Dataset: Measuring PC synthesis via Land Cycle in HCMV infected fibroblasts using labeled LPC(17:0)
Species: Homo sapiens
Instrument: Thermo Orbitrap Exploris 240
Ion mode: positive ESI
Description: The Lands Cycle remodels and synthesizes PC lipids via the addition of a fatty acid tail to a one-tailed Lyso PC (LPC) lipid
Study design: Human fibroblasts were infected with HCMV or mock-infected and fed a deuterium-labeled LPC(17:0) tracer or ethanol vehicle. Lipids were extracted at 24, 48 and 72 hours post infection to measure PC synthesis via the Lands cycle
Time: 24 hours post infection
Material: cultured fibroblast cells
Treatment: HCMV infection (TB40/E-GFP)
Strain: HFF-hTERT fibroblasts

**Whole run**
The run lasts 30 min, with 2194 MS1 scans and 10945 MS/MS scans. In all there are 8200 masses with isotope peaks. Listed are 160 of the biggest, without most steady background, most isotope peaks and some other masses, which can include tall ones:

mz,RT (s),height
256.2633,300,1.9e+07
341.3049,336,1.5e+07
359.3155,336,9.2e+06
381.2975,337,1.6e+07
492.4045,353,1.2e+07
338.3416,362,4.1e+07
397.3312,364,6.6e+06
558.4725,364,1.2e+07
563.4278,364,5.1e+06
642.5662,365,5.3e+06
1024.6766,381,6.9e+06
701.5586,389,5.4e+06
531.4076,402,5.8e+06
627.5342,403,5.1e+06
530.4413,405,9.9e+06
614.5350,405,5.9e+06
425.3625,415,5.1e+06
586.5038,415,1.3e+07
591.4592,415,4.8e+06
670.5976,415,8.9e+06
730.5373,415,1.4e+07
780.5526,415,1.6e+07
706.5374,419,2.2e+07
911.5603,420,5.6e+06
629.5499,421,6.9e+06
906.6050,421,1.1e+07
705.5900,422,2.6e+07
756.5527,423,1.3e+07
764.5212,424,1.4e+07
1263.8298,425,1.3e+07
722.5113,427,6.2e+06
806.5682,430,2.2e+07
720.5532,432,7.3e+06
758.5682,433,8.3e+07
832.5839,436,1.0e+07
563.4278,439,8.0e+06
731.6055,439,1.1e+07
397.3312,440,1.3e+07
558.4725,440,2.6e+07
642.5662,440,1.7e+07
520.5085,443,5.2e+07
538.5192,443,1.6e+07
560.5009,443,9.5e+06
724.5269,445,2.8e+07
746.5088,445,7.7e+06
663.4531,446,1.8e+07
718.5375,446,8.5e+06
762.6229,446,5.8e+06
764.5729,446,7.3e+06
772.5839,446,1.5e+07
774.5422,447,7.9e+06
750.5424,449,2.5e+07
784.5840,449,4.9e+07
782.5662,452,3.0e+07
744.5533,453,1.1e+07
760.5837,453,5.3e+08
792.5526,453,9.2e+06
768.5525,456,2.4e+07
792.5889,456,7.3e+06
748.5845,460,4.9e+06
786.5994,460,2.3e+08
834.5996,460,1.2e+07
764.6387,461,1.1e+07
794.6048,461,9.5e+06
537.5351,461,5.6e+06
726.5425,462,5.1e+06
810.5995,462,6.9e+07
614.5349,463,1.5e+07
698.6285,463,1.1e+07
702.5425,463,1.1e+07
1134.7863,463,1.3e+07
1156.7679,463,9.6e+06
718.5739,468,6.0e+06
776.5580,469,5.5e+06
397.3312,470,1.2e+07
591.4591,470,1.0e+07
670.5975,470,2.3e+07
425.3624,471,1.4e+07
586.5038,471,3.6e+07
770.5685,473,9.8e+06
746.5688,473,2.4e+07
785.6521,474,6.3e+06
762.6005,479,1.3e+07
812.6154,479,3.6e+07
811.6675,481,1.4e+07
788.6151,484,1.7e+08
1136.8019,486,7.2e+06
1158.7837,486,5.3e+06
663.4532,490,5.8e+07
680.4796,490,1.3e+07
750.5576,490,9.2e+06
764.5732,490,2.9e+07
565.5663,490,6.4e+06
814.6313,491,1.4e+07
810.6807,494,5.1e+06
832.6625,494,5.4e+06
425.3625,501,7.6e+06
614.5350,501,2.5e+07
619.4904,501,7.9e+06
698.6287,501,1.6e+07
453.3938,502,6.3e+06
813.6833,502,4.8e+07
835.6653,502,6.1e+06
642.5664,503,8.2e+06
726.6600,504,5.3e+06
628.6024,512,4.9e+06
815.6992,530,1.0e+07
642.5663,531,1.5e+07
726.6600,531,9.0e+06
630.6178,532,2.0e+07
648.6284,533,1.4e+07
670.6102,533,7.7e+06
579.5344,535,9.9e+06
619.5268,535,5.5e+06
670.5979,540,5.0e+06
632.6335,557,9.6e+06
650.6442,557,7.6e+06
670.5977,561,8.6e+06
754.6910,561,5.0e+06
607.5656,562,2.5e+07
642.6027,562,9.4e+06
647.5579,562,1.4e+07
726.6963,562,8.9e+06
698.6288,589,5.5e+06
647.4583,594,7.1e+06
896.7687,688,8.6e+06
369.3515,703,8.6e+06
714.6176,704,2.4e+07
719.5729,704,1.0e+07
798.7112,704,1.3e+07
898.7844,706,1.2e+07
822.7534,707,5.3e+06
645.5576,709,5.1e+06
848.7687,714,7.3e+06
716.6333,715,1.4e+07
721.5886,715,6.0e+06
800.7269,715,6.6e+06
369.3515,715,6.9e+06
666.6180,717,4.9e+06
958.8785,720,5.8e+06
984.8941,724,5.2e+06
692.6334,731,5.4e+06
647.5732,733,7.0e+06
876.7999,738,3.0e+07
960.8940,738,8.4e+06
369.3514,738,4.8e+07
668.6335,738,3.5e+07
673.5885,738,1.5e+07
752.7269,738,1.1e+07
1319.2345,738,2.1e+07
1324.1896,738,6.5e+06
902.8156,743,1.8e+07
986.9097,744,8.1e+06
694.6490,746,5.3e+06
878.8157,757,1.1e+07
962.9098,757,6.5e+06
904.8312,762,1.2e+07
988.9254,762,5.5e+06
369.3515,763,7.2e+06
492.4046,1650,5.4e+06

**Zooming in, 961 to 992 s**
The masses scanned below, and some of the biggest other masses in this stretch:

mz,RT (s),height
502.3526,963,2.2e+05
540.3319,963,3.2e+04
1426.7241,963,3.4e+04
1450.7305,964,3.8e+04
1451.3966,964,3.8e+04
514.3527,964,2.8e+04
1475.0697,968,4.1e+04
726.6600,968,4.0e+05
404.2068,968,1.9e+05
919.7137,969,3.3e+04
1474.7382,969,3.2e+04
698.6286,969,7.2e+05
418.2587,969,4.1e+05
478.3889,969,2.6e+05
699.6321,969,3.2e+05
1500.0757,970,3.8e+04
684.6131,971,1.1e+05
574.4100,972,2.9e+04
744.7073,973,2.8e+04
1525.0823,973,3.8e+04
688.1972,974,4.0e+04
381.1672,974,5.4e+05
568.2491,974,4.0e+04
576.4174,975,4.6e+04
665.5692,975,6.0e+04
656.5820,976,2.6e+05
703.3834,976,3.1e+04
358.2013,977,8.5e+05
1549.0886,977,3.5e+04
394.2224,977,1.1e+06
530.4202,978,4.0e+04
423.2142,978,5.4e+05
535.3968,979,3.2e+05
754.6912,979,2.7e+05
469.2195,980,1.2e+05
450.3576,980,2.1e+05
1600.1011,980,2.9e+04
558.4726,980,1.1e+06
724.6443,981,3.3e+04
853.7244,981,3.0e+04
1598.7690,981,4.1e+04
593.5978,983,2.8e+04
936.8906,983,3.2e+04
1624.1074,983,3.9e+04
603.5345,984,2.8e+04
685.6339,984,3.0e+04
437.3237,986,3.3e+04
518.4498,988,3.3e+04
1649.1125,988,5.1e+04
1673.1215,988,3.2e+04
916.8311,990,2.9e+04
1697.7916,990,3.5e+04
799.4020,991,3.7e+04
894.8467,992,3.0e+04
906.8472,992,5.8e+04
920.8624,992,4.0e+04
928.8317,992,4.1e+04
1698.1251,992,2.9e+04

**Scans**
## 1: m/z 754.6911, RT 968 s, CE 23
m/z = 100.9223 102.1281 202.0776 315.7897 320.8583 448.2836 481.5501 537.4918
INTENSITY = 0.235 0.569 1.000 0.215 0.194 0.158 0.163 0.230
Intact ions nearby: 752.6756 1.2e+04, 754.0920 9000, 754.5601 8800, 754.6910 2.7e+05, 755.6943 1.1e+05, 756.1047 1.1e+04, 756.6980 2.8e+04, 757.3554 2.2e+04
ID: Ion formula C46H92NO6+; adduct and structure open. A better scan would help confirm this.

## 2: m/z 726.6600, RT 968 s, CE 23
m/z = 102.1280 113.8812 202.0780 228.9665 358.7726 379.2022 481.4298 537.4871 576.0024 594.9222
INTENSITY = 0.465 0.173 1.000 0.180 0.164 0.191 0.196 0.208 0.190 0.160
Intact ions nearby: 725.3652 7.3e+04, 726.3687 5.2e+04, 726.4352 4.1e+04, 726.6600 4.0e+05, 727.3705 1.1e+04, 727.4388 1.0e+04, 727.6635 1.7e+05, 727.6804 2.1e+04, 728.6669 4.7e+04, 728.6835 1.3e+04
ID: Ion formula C44H88NO6+; adduct and structure open. A better scan would help confirm this.

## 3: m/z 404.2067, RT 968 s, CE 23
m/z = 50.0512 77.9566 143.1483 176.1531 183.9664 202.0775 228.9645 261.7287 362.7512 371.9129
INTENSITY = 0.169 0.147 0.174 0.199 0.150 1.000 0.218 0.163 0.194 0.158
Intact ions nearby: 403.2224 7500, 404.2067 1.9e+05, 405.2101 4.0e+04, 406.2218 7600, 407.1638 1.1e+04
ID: Tentative composition C22H30NO6+. A better scan would help confirm this. Much of the strong signal is not assigned to this ion.

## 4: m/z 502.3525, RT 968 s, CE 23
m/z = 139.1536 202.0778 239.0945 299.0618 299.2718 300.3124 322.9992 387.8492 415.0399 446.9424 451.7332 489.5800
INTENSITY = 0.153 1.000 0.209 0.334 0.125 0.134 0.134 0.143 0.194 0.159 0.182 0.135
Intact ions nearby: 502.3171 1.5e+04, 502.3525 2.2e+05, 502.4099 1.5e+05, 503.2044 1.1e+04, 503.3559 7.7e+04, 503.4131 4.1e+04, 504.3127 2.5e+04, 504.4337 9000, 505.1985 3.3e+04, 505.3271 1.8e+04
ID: Tentative composition C30H48NO5+. A better scan would help confirm this.

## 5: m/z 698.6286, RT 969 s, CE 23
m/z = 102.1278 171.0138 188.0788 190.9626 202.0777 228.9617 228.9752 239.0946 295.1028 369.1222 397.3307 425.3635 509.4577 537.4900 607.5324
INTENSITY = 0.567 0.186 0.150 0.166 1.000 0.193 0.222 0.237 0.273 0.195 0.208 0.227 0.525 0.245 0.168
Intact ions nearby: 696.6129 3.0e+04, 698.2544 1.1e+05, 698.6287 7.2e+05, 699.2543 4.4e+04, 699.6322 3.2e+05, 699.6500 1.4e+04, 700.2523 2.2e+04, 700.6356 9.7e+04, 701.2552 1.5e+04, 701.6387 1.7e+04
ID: Ion formula C42H84NO6+; adduct and structure open.

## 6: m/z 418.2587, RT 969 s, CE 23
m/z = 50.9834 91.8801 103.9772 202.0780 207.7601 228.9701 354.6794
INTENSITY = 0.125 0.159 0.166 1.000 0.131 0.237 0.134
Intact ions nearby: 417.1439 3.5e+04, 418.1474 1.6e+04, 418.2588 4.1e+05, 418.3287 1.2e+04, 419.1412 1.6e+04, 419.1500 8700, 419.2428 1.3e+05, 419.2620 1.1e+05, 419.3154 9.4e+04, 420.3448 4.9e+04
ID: Tentative composition C24H36NO5+. A better scan would help confirm this.
Peak assignments:
- 202.0780: C16H10+•

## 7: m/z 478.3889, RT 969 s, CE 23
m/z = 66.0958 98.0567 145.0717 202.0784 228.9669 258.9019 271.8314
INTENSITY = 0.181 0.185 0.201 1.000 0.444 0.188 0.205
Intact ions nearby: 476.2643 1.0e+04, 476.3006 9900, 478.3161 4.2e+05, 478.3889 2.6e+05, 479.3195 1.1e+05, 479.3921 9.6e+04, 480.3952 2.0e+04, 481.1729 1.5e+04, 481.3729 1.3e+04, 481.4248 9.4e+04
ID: Tentative composition C29H52NO4+. Much of the strong signal is not assigned to this ion. The spectrum may be mixed.

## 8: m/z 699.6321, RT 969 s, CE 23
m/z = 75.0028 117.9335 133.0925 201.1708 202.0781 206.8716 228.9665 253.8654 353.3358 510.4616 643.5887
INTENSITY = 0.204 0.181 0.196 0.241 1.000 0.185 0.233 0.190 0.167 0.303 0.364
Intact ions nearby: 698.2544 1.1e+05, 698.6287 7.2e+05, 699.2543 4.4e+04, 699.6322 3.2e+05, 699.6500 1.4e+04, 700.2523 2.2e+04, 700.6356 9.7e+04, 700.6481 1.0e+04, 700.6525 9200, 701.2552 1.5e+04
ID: Ion formula C42H84NO6+; adduct and structure open. What was isolated is the M+1 isotope of that ion.

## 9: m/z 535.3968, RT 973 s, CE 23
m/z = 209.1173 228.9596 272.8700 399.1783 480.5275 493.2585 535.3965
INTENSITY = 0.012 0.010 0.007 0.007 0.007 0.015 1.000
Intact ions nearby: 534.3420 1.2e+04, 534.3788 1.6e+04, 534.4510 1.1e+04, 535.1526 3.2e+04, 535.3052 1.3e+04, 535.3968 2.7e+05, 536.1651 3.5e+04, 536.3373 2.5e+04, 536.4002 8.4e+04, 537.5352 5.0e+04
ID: Ion formula C30H56NaO6+; adduct and structure open. Another ion of the same compound would help confirm this.

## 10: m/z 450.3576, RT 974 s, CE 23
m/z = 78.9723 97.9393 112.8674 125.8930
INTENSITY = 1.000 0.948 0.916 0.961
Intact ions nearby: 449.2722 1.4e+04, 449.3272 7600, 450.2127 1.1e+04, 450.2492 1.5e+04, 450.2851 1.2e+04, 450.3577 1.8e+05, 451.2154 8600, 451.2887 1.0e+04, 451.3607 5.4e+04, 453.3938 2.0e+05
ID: Tentative composition C27H48NO4+. Much of the strong signal is not assigned to this ion.

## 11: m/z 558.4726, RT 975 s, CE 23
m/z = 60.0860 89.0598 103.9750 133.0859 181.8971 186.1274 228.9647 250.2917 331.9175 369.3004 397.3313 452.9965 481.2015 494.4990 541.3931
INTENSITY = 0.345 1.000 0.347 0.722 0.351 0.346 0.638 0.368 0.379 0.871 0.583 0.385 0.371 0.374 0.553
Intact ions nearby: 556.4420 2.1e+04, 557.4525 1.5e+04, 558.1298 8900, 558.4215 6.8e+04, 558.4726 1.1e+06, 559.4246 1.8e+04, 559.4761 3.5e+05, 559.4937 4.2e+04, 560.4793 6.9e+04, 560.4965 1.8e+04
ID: Ion formula C32H64NO6+; adduct and structure open. A better scan would help confirm this.

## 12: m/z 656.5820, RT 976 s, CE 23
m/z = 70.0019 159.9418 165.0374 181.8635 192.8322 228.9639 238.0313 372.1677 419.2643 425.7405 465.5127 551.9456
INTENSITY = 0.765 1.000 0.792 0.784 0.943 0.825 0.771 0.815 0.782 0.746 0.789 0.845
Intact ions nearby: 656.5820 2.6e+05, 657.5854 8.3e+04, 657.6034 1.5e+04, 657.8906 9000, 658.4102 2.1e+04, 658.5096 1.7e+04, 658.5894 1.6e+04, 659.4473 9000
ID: Tentative composition C39H78NO6+. A better scan would help confirm this. Much of the strong signal is not assigned to this ion.

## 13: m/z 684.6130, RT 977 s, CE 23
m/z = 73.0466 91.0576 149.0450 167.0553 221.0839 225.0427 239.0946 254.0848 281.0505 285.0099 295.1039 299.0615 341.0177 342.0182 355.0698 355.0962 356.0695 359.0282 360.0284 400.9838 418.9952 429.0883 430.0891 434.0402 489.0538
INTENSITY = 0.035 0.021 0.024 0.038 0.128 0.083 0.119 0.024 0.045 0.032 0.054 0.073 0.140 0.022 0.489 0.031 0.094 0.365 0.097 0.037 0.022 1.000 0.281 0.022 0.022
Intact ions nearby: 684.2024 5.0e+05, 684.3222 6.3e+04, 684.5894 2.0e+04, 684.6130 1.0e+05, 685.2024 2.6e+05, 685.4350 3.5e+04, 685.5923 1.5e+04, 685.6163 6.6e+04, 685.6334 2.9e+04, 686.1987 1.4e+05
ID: Reads as siloxane background ion. The spectrum may be mixed.

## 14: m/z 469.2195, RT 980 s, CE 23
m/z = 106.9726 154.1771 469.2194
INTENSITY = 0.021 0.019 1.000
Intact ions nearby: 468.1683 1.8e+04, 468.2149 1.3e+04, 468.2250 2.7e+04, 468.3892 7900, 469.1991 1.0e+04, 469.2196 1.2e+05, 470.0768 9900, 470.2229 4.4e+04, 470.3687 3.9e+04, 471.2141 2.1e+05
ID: Tentative composition C25H34NaO7+. A better scan would help confirm this.

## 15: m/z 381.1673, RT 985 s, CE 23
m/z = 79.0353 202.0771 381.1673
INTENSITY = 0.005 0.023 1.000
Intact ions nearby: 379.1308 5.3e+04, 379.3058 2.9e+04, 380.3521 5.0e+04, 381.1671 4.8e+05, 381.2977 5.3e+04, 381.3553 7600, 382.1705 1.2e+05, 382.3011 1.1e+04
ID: Tentative composition C21H26NaO5+. Another ion of the same compound would help confirm this.
Peak assignments:
- 381.1673: C21H26NaO5+ (precursor)
- 202.0771: C16H10+•

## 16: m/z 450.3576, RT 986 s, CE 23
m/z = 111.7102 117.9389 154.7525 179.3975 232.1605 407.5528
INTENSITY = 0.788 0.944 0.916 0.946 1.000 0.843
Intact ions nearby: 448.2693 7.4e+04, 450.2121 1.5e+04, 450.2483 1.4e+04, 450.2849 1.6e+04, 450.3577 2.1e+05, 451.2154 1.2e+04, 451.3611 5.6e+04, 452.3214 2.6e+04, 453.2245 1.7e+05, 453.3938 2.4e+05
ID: Tentative composition C27H48NO4+. A better scan would help confirm this. Much of the strong signal is not assigned to this ion.

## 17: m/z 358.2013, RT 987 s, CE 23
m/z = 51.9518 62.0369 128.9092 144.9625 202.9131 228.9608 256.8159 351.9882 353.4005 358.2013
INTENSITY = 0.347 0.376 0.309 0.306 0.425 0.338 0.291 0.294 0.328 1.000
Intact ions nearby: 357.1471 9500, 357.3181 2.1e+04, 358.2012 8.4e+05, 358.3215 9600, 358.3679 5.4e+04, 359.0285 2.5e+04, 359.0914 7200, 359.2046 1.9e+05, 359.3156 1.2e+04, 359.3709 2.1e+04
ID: Tentative composition C21H28NO4+. A better scan would help confirm this.

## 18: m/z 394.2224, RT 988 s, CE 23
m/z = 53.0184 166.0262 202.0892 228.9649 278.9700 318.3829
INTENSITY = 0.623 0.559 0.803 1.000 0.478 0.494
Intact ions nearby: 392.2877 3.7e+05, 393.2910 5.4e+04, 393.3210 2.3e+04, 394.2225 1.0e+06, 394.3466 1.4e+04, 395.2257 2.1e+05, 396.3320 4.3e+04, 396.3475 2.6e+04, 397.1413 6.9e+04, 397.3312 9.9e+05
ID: Tentative composition C21H32NO6+. A better scan would help confirm this.

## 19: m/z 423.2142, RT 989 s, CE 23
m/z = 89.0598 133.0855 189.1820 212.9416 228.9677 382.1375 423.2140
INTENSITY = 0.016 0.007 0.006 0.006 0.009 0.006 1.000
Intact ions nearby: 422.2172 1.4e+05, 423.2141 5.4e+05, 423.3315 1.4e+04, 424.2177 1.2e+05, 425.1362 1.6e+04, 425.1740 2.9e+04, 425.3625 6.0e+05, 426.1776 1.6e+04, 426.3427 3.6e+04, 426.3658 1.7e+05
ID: Tentative composition C24H32NaO5+. Another ion of the same compound would help confirm this.

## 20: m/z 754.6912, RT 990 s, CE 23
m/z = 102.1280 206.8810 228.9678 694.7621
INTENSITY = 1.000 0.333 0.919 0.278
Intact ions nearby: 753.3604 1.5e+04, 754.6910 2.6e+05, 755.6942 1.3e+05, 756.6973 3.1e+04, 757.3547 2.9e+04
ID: Ion formula C46H92NO6+; adduct and structure open.

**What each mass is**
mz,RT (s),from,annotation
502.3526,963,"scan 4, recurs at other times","tentatively C30H48NO5+ (perhaps background, or a peak's tail)"
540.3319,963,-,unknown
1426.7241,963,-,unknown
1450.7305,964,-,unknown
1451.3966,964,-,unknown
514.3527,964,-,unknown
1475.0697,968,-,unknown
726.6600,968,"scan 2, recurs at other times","probably C44H88NO6+ (perhaps background, or a peak's tail)"
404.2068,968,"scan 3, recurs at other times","tentatively C22H30NO6+ (the spectrum may be mixed) (perhaps background, or a peak's tail)"
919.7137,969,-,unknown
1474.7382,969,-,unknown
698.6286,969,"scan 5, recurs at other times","probably C42H84NO6+ (perhaps background, or a peak's tail)"
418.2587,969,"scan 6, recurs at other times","tentatively C24H36NO5+ (perhaps background, or a peak's tail)"
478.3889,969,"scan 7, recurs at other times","tentatively C29H52NO4+ (the spectrum may be mixed) (perhaps background, or a peak's tail)"
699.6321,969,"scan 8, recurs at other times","perhaps an isotope peak of C42H84NO6+ (perhaps background, or a peak's tail)"
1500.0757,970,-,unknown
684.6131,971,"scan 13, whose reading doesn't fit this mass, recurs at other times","unknown (perhaps background, or a peak's tail)"
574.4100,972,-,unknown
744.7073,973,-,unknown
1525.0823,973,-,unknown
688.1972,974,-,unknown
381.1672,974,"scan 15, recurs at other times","tentatively C21H26NaO5+ (perhaps background, or a peak's tail)"
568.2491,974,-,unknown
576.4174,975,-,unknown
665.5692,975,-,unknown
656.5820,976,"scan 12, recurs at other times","tentatively C39H78NO6+ (the spectrum may be mixed) (perhaps background, or a peak's tail)"
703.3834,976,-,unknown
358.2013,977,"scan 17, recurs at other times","tentatively C21H28NO4+ (perhaps background, or a peak's tail)"
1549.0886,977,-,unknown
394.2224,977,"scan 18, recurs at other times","tentatively C21H32NO6+ (perhaps background, or a peak's tail)"
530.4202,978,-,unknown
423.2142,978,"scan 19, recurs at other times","tentatively C24H32NaO5+ (perhaps background, or a peak's tail)"
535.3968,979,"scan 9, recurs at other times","probably C30H56NaO6+ (perhaps background, or a peak's tail)"
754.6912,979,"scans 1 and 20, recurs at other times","probably C46H92NO6+ (perhaps background, or a peak's tail)"
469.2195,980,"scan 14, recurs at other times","tentatively C25H34NaO7+ (perhaps background, or a peak's tail)"
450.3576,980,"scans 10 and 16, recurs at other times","tentatively C27H48NO4+ (the spectrum may be mixed) (perhaps background, or a peak's tail)"
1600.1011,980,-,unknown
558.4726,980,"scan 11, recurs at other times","probably C32H64NO6+ (perhaps background, or a peak's tail)"
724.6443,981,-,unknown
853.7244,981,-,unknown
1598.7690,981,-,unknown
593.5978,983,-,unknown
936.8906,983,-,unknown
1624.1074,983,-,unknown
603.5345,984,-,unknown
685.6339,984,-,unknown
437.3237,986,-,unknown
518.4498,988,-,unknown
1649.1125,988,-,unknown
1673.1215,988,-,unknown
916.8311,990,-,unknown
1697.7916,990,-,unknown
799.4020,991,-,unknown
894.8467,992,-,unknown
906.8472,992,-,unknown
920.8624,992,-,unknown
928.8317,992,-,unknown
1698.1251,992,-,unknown